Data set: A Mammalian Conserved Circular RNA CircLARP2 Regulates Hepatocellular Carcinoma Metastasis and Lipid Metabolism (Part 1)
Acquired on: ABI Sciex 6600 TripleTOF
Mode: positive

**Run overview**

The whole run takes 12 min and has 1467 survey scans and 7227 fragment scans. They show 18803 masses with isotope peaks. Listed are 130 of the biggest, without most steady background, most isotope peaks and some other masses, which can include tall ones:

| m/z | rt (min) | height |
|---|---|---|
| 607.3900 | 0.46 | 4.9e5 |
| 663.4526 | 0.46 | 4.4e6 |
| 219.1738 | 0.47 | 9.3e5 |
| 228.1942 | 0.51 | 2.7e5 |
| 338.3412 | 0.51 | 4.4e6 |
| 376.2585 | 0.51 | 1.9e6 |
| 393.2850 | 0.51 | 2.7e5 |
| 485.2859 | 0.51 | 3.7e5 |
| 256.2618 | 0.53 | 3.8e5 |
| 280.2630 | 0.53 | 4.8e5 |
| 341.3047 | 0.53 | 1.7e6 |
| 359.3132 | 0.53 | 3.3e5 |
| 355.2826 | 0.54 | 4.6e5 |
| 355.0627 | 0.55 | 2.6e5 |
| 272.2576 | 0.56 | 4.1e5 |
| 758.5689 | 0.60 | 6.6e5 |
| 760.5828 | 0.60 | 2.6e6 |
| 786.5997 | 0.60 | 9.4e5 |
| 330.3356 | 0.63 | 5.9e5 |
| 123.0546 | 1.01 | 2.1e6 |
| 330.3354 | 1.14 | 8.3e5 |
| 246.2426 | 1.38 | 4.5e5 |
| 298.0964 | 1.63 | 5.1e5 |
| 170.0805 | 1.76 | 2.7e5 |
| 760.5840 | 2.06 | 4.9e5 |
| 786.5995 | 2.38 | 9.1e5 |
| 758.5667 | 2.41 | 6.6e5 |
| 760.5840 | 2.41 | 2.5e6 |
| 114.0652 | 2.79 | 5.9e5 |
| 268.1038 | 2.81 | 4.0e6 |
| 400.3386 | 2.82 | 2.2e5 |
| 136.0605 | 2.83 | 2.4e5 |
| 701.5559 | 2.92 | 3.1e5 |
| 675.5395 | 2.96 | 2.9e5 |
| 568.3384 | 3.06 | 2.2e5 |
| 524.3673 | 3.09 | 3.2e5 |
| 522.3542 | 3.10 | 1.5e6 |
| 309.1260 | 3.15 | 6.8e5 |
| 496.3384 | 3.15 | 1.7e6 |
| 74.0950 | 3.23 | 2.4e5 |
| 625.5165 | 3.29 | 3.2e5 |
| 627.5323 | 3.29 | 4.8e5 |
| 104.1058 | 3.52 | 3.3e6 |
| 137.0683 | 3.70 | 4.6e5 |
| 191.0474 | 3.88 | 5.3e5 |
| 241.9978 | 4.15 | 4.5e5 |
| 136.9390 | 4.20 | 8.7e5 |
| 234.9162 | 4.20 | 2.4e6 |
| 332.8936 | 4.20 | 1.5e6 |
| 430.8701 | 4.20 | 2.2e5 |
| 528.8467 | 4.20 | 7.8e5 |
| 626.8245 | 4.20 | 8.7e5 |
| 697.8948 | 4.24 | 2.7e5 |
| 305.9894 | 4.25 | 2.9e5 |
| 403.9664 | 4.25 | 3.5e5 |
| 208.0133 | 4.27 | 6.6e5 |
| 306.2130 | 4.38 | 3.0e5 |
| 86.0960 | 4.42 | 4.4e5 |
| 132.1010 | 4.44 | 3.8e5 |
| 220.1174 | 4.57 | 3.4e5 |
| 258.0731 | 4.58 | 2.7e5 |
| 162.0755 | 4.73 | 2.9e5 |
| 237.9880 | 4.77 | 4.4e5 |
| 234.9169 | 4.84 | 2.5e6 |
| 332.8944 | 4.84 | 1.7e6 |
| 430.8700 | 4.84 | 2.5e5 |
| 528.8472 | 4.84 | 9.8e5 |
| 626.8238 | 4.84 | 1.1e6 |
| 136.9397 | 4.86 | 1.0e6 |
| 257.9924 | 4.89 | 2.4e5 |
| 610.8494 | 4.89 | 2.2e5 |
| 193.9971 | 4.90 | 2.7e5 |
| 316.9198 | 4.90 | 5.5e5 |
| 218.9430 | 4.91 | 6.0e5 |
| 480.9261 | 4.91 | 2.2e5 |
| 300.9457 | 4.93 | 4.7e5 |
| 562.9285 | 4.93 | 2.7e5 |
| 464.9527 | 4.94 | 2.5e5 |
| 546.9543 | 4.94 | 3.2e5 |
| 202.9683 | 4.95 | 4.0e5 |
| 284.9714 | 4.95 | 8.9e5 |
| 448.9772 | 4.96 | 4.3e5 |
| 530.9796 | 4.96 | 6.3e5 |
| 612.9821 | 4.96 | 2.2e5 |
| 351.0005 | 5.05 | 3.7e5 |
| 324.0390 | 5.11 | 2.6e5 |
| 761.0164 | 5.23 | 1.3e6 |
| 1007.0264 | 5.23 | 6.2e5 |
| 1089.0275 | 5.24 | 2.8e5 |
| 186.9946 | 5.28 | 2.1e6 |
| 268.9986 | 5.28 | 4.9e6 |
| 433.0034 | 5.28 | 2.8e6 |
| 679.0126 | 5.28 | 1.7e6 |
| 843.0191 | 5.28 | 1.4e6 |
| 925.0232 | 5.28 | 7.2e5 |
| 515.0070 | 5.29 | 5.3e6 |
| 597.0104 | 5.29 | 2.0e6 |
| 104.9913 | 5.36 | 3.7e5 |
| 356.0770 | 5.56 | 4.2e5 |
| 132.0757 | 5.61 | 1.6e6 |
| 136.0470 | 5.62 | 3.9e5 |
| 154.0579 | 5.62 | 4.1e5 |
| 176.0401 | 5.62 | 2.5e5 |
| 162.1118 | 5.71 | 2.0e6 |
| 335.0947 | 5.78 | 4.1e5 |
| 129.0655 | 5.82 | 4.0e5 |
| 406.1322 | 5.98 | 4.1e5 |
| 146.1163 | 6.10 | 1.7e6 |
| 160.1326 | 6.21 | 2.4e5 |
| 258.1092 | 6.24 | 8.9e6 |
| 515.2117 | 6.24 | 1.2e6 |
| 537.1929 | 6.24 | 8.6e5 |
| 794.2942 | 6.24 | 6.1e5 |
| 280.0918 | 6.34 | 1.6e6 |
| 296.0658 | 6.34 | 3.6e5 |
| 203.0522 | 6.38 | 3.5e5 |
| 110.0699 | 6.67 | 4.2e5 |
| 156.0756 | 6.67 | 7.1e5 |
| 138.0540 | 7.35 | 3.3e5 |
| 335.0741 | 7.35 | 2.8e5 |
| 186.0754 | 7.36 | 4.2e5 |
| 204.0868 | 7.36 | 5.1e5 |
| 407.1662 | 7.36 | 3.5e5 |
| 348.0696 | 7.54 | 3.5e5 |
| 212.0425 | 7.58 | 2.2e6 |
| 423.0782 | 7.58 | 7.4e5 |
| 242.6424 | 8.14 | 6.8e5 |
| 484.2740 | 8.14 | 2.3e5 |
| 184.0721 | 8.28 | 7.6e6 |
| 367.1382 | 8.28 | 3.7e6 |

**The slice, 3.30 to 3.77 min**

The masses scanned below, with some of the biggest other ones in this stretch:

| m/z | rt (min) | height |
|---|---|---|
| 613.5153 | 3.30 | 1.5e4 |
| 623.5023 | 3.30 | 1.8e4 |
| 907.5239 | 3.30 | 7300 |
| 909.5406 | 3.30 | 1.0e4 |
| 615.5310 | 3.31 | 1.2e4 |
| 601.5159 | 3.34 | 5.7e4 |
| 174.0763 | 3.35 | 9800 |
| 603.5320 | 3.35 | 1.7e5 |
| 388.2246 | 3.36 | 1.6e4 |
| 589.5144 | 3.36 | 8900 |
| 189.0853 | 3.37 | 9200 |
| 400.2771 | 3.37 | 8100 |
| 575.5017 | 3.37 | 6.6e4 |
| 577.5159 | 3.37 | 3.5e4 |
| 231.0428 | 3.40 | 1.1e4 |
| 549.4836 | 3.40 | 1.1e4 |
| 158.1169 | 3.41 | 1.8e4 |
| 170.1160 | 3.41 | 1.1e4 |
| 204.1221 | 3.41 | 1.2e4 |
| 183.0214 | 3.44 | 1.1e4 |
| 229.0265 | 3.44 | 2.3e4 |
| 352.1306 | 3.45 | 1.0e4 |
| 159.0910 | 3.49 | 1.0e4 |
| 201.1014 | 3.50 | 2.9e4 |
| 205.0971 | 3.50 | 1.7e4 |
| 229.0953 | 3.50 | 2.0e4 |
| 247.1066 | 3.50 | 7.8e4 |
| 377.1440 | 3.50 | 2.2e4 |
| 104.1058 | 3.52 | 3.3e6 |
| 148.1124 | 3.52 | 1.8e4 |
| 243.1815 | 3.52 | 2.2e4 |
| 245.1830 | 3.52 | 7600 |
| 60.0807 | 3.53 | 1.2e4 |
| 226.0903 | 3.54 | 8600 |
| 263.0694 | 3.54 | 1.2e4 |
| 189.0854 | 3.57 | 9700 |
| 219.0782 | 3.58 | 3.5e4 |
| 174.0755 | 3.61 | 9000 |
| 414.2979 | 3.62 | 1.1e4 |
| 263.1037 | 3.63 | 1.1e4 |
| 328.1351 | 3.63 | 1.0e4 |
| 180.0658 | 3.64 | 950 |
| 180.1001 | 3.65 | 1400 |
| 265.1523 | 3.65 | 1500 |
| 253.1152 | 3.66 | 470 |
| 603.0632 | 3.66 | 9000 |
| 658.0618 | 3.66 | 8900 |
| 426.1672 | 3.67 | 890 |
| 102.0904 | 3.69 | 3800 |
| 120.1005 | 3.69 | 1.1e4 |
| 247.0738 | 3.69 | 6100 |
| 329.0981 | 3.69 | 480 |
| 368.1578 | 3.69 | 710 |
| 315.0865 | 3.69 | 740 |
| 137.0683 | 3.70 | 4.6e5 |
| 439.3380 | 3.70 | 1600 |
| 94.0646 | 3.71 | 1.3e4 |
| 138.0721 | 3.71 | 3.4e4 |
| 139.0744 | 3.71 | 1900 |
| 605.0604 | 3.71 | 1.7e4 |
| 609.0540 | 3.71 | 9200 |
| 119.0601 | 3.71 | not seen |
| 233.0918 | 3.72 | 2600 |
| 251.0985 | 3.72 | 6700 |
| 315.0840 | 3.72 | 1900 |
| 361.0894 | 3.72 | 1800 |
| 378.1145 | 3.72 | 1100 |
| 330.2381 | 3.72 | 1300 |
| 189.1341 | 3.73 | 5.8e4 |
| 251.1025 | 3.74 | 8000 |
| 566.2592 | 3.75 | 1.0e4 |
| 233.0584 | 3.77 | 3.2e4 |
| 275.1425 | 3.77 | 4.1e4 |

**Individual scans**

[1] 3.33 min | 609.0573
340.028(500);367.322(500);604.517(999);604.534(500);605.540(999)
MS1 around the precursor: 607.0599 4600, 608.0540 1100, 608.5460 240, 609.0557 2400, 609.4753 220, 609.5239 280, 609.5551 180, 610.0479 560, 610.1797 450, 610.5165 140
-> Likely inorganic or metal-containing ion.

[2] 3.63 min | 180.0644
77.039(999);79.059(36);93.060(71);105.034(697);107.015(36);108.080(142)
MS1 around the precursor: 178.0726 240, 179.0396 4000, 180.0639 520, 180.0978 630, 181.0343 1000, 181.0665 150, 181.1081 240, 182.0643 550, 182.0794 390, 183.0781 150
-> Small ions: 77.039 C6H5+. The spectrum may be mixed.

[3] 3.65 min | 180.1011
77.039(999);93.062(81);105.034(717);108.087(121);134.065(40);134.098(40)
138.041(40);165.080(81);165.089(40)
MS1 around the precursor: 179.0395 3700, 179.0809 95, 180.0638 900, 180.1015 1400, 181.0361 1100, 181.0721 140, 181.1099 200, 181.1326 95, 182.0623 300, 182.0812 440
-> Best ion formula, uncertain: C10H14NO2+. Class: Benzene and substituted derivatives.
Peak formulas, by exact mass: 77.039: C6H5+ | 105.034: C7H5O+ loss of C3H9NO

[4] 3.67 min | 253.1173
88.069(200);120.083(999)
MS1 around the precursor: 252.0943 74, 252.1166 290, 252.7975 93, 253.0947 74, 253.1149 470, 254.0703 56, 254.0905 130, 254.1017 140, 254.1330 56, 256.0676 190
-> Best ion formula, uncertain: C12H17N2O4+. This scan alone may not settle the call. Some main peaks are unassigned, so the spectrum may be mixed.

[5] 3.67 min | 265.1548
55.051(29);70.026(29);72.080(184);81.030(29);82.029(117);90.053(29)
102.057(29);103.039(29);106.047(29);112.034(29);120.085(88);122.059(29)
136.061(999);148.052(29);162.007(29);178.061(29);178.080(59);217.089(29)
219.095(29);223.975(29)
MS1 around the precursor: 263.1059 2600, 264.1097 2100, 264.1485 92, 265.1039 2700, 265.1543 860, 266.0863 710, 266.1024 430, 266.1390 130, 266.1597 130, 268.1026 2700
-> Best ion formula, uncertain: C14H21N2O3+. This spectrum alone may not be enough to confirm it. Some main peaks are unassigned, so the spectrum may be mixed. The spectrum may be mixed.

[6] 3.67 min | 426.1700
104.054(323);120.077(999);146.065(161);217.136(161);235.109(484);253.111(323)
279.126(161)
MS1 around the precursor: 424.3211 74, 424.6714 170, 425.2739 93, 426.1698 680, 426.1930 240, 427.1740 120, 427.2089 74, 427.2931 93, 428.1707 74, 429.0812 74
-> Ion C19H28N3O6S+, likely [M+H]+ of C19H27N3O6S; structure open. Class: Polypeptides.
Peak formulas, by exact mass: 120.077: C3H10N3O2+ | 217.136: C10H21N2OS+ | 253.111: C10H21O5S+ | 279.126: C12H23O5S+
Candidates for C19H27N3O6S [M+H]+, with the chance of each: CSCCC(NC(C)=O)C(=O)NC(Cc1ccccc1)C(=O)NC(CO)C(=O)O (in silico), p=0.23 | other, p=0.77

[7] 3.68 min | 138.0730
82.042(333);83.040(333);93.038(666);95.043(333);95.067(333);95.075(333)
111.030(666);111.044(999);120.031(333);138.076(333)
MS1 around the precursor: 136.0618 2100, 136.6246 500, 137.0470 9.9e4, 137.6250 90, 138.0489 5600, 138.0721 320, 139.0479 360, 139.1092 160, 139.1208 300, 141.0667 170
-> Best ion formula, uncertain: C7H9N2O+. What was isolated is the M+1 isotope of that ion. The spectrum may be mixed.

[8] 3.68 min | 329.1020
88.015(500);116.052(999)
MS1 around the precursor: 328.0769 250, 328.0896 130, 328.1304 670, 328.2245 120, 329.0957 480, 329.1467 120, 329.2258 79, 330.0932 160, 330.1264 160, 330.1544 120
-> Best ion formula, uncertain: C18H17O6+. Another ion of the same compound would help confirm this.

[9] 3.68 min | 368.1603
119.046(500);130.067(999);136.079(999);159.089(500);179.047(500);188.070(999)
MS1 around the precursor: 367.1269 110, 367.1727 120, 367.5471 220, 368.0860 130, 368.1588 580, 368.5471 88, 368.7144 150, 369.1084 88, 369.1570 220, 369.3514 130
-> Ion C20H22N3O4+, likely [M+H]+ of C20H21N3O4; structure open. Class: Carboxylic acids and derivatives. The spectrum may be mixed.
Peak formulas, by exact mass: 119.046: C3H7N2O3+ | 188.070: C11H10NO2+
Candidates for C20H21N3O4 [M+H]+, with the chance of each: YW dipeptide, NC(Cc1ccc(O)cc1)C(=O)NC(Cc1c[nH]c2ccccc12)C(=O)O, p=0.43 | Tryptophyltyrosine, NC(Cc1c[nH]c2ccccc12)C(=O)NC(Cc1ccc(O)cc1)C(=O)O, p=0.10 | NC(Cc1ccc(O)cc1)C(=O)OC(=O)C(N)Cc1c[nH]c2ccccc12, p=0.03 | other, p=0.44

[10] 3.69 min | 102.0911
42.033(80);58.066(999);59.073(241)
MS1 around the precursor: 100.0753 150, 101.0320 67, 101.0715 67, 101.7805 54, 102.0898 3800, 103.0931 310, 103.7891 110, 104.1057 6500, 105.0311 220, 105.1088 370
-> Best ion formula, uncertain: C5H12NO+. This scan alone may not settle the call.

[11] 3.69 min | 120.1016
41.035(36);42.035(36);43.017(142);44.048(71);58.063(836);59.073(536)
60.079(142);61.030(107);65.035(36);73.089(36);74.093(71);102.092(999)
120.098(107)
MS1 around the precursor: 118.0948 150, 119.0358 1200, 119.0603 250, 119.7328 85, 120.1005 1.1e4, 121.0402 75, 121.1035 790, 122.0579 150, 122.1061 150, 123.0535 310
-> Ion formula C5H14NO2+; adduct and structure open.
Peak formulas, by exact mass: 43.017: C2H3O+ | 44.048: C2H6N+ loss of C3H8O2 | 102.092: C5H12NO+ loss of H2O
Candidates for C5H13NO2 [M+H]+, with the chance of each: 1-hydroxy-2-(trimethylazaniumyl)ethanolate, C[N+](C)(C)CC([O-])O, p=0.28 | other, p=0.72

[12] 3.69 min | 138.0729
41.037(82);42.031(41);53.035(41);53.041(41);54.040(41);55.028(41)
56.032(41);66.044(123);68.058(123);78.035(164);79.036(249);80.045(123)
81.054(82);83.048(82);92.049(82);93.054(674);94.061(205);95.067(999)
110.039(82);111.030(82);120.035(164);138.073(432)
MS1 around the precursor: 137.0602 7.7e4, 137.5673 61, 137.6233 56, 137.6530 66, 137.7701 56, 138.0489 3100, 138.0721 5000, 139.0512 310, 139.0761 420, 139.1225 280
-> Best ion formula, uncertain: C7H9N2O+. What was isolated is the M+1 isotope of that ion.

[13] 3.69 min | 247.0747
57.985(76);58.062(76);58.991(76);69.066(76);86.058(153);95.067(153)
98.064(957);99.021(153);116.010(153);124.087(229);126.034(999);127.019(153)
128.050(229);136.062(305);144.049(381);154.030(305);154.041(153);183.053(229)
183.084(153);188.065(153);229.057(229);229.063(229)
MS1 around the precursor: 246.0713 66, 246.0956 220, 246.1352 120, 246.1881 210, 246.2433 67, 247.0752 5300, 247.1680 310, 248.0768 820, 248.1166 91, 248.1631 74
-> Neutral losses: H2O to 229.063. Small ions: 128.050 C9H6N+.

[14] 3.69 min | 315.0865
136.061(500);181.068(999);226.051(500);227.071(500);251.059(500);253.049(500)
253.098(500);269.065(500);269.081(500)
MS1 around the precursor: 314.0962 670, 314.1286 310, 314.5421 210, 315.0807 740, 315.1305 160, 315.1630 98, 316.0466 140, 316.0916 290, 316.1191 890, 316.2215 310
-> Best ion formula, uncertain: C17H15O6+. This scan alone may not settle the call. Some main peaks are unassigned, so the spectrum may be mixed.

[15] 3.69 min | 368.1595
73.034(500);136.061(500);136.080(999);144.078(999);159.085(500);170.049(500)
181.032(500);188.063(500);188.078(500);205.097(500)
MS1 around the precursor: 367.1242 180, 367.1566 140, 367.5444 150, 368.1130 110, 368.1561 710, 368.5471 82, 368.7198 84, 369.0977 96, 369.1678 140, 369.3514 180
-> [M+H]+ of C20H21N3O4; a weak lead is YW dipeptide, NC(Cc1ccc(O)cc1)C(=O)NC(Cc1c[nH]c2ccccc12)C(=O)O or something close to it. Class: Carboxylic acids and derivatives. This scan alone may not settle the call.
Peak formulas, by exact mass: 136.061: C4H10NO4+ | 205.097: C11H13N2O2+

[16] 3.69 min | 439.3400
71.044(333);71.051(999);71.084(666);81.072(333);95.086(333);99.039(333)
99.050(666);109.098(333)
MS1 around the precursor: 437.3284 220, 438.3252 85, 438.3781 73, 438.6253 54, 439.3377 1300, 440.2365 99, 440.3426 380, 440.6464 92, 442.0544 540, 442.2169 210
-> Ion formula C26H47O5+; adduct and structure open. This scan alone may not settle the call. Some main peaks are unassigned, so the spectrum may be mixed.

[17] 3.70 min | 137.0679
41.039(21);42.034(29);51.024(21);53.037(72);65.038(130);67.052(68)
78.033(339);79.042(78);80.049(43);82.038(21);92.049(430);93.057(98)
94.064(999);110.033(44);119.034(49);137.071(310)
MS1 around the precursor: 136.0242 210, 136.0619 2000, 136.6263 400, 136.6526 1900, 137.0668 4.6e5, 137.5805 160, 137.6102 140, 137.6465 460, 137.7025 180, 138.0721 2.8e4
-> Ion formula C7H9N2O+; adduct and structure open. Class: Pyridines and derivatives.
Peak formulas, by exact mass: 53.037: C4H5+ loss of C3H4N2O | 65.038: C5H5+ loss of C2H4N2O | 78.033: C5H4N+ loss of C2H5NO | 80.049: C5H6N+ loss of C2H3NO | 92.049: C6H6N+ loss of CH3NO | 94.064: C6H8N+ loss of HNCO | 137.071: C7H9N2O+ (precursor)

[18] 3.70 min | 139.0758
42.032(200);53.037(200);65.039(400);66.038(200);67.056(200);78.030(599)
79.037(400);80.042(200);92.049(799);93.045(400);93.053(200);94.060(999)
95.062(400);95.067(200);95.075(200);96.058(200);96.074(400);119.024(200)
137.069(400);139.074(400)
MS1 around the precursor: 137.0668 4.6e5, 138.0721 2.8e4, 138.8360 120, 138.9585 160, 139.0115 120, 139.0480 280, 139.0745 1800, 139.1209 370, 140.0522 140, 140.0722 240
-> Small ions: 65.039 C5H5+. The spectrum may be mixed.

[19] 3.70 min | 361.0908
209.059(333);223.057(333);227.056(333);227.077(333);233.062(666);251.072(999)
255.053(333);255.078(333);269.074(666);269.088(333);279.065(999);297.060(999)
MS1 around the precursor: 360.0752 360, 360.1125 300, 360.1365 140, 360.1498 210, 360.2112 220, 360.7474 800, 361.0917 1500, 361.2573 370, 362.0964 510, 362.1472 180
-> Best ion formula, uncertain: C18H17O8+. Another ion of the same compound would help confirm this. The spectrum may be mixed.

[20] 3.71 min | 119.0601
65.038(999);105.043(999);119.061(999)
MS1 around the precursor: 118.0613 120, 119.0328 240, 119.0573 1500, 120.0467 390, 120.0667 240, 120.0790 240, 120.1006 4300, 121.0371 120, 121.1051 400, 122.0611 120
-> Ion formula C7H7N2+; adduct and structure open. Another ion of the same compound would help confirm this.
Peak formulas, by exact mass: 65.038: C5H5+ loss of C2H2N2 | 119.061: C7H7N2+ (precursor)

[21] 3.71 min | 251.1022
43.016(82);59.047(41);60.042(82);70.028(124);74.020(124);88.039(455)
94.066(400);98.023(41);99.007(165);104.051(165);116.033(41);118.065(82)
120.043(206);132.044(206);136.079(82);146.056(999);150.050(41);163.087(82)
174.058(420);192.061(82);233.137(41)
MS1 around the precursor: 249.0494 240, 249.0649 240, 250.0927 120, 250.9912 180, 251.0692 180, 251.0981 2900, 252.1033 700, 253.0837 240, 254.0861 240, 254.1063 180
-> Likely 2-acetamido-4-(2-aminophenyl)-4-oxobutanoic acid, CC(=O)NC(CC(=O)c1ccccc1N)C(=O)O (C12H14N2O4, [M+H]+). Class: Organooxygen compounds.
Peak formulas, by exact mass: 70.028: C3H4NO+ | 88.039: C3H6NO2+ | 94.066: C6H8N+ (*c1ccccc1N) | 98.023: C4H4NO2+ | 99.007: C4H3O3+ | 118.065: C8H8N+ | 120.043: C7H6NO+ (*C(=O)c1ccccc1N) | 132.044: C8H6NO+ | 163.087: C9H11N2O+ loss of C3H4O3
Candidates for C12H14N2O4 [M+H]+, with the chance of each: 2-acetamido-4-(2-aminophenyl)-4-oxobutanoic acid, CC(=O)NC(CC(=O)c1ccccc1N)C(=O)O, p=0.84 | other, p=0.16

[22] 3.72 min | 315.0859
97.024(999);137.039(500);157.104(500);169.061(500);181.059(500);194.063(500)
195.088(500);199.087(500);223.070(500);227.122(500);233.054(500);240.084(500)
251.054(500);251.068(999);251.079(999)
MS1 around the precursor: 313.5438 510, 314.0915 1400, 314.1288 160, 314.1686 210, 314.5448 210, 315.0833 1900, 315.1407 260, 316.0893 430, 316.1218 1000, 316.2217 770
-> Best ion formula, uncertain: C17H15O6+. This scan alone may not settle the call. Some main peaks are unassigned, so the spectrum may be mixed.

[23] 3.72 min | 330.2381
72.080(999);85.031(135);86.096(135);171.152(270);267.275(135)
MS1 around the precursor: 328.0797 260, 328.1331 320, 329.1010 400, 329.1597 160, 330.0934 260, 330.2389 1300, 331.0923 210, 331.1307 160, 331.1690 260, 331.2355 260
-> Ion C16H32N3O4+, likely [M+H]+ of C16H31N3O4; structure open. This scan alone may not settle the call.
Peak formulas, by exact mass: 72.080: C4H10N+ | 86.096: C5H12N+
Candidates for C16H31N3O4 [M+H]+, with the chance of each: Val-Val-Leu, CC(C)CC(NC(=O)C(NC(=O)C(N)C(C)C)C(C)C)C(=O)O, p=0.26 | Val-Val-Ile, CCC(C)C(NC(=O)C(NC(=O)C(N)C(C)C)C(C)C)C(=O)O, p=0.16 | other, p=0.58

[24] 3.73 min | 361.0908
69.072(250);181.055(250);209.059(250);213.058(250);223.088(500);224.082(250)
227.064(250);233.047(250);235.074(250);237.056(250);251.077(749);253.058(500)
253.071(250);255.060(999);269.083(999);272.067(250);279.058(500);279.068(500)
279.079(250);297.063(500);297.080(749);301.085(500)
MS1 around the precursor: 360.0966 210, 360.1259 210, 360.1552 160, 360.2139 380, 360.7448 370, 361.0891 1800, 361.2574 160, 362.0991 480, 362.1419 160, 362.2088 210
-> Best ion formula, uncertain: C18H17O8+. Another ion of the same compound would help confirm this. Some main peaks are unassigned, so the spectrum may be mixed.

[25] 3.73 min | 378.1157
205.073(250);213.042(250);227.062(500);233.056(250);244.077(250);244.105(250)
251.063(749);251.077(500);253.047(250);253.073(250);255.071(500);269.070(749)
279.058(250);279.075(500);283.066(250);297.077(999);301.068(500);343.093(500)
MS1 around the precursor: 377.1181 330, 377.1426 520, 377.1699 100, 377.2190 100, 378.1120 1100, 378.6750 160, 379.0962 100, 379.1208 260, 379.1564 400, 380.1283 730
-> Best ion formula, uncertain: C18H20NO8+. This scan alone may not settle the call.
Peak formulas, by exact mass: 244.077: C17H10NO+ | 251.077: C9H15O8+ | 297.077: C17H13O5+ | 301.068: C16H13O6+ loss of C2H7NO2

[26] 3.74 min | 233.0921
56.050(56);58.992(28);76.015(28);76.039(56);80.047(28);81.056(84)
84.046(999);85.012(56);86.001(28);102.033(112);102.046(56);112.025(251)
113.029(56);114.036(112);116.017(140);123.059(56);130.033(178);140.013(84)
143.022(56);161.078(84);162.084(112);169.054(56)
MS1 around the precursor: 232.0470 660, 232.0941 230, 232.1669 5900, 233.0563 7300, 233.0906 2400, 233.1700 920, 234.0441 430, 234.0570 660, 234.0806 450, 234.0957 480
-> Ion formula C12H13N2O3+; adduct and structure open. Another ion of the same compound would help confirm this. The spectrum may be mixed.

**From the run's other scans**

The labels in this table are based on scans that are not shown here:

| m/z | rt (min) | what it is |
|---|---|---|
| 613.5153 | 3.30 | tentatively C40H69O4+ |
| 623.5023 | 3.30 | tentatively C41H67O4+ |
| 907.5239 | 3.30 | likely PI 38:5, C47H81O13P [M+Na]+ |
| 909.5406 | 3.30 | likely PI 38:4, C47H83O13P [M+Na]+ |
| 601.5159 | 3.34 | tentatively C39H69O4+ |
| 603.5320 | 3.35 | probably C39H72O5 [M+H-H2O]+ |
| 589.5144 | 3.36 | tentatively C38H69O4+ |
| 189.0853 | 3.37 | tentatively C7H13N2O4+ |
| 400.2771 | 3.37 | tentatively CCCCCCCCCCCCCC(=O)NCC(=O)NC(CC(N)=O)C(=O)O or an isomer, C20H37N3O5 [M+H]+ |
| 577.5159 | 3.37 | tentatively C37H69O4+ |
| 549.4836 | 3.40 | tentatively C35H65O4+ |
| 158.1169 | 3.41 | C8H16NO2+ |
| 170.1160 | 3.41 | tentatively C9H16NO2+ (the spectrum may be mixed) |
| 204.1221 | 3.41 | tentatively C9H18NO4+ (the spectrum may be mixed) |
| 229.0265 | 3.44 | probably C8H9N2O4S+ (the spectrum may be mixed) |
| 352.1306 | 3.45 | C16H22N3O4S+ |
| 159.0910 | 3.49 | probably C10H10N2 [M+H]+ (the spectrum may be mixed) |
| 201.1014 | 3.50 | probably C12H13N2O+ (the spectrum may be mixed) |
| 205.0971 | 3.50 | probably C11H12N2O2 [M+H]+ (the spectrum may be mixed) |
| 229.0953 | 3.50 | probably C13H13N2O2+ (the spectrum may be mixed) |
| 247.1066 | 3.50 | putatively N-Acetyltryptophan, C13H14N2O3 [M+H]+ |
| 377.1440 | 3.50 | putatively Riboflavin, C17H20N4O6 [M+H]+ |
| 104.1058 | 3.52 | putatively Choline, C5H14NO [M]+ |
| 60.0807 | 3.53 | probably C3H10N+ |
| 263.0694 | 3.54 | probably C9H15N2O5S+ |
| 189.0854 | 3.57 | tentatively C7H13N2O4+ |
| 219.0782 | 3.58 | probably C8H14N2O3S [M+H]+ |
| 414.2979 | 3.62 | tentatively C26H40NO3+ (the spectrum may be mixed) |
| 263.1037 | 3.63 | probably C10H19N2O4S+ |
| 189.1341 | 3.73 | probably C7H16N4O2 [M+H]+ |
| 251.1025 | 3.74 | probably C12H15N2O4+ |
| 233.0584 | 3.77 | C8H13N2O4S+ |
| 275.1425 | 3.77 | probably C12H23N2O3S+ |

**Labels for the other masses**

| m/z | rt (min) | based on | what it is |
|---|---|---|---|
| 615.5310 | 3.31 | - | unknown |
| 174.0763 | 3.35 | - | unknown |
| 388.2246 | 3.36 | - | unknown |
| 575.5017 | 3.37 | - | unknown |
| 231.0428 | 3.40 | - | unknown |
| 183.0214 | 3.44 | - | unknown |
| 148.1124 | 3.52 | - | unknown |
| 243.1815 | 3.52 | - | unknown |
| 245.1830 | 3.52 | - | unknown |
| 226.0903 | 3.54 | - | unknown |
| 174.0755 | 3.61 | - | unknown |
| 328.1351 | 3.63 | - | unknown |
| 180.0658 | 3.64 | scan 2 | unknown |
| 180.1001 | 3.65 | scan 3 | tentatively C10H14NO2+ |
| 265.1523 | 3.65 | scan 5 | tentatively C14H21N2O3+ (the spectrum may be mixed) |
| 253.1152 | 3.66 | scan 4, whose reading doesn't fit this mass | unknown |
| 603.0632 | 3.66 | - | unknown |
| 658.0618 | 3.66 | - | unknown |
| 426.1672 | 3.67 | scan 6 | probably C19H27N3O6S [M+H]+ |
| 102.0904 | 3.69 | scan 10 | tentatively C5H12NO+ |
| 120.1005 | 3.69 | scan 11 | C5H14NO2+ |
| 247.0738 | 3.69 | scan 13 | unknown |
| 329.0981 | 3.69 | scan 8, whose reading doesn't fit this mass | unknown |
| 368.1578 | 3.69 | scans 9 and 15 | tentatively YW dipeptide or an isomer, C20H21N3O4 [M+H]+ |
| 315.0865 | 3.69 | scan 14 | tentatively C17H15O6+ (the spectrum may be mixed) |
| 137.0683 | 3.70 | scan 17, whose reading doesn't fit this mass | unknown |
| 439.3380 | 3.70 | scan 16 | probably C26H47O5+ (the spectrum may be mixed) |
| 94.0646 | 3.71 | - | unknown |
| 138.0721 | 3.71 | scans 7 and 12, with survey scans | probably an isotope peak of 137.0683 |
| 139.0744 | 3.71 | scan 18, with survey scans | probably an isotope peak of 137.0683 |
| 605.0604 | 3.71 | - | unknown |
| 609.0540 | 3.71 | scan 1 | probably an inorganic or metal-containing ion |
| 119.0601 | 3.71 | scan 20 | probably C7H7N2+ (not in the survey scan, so doubtful) |
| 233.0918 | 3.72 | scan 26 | probably C12H13N2O3+ (the spectrum may be mixed) |
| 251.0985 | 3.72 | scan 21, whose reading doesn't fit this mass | unknown |
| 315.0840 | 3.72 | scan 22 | tentatively C17H15O6+ (the spectrum may be mixed) |
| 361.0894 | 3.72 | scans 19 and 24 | tentatively C18H17O8+ (the spectrum may be mixed) |
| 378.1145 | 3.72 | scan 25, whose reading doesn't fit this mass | unknown |
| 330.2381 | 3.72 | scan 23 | probably C16H31N3O4 [M+H]+ |
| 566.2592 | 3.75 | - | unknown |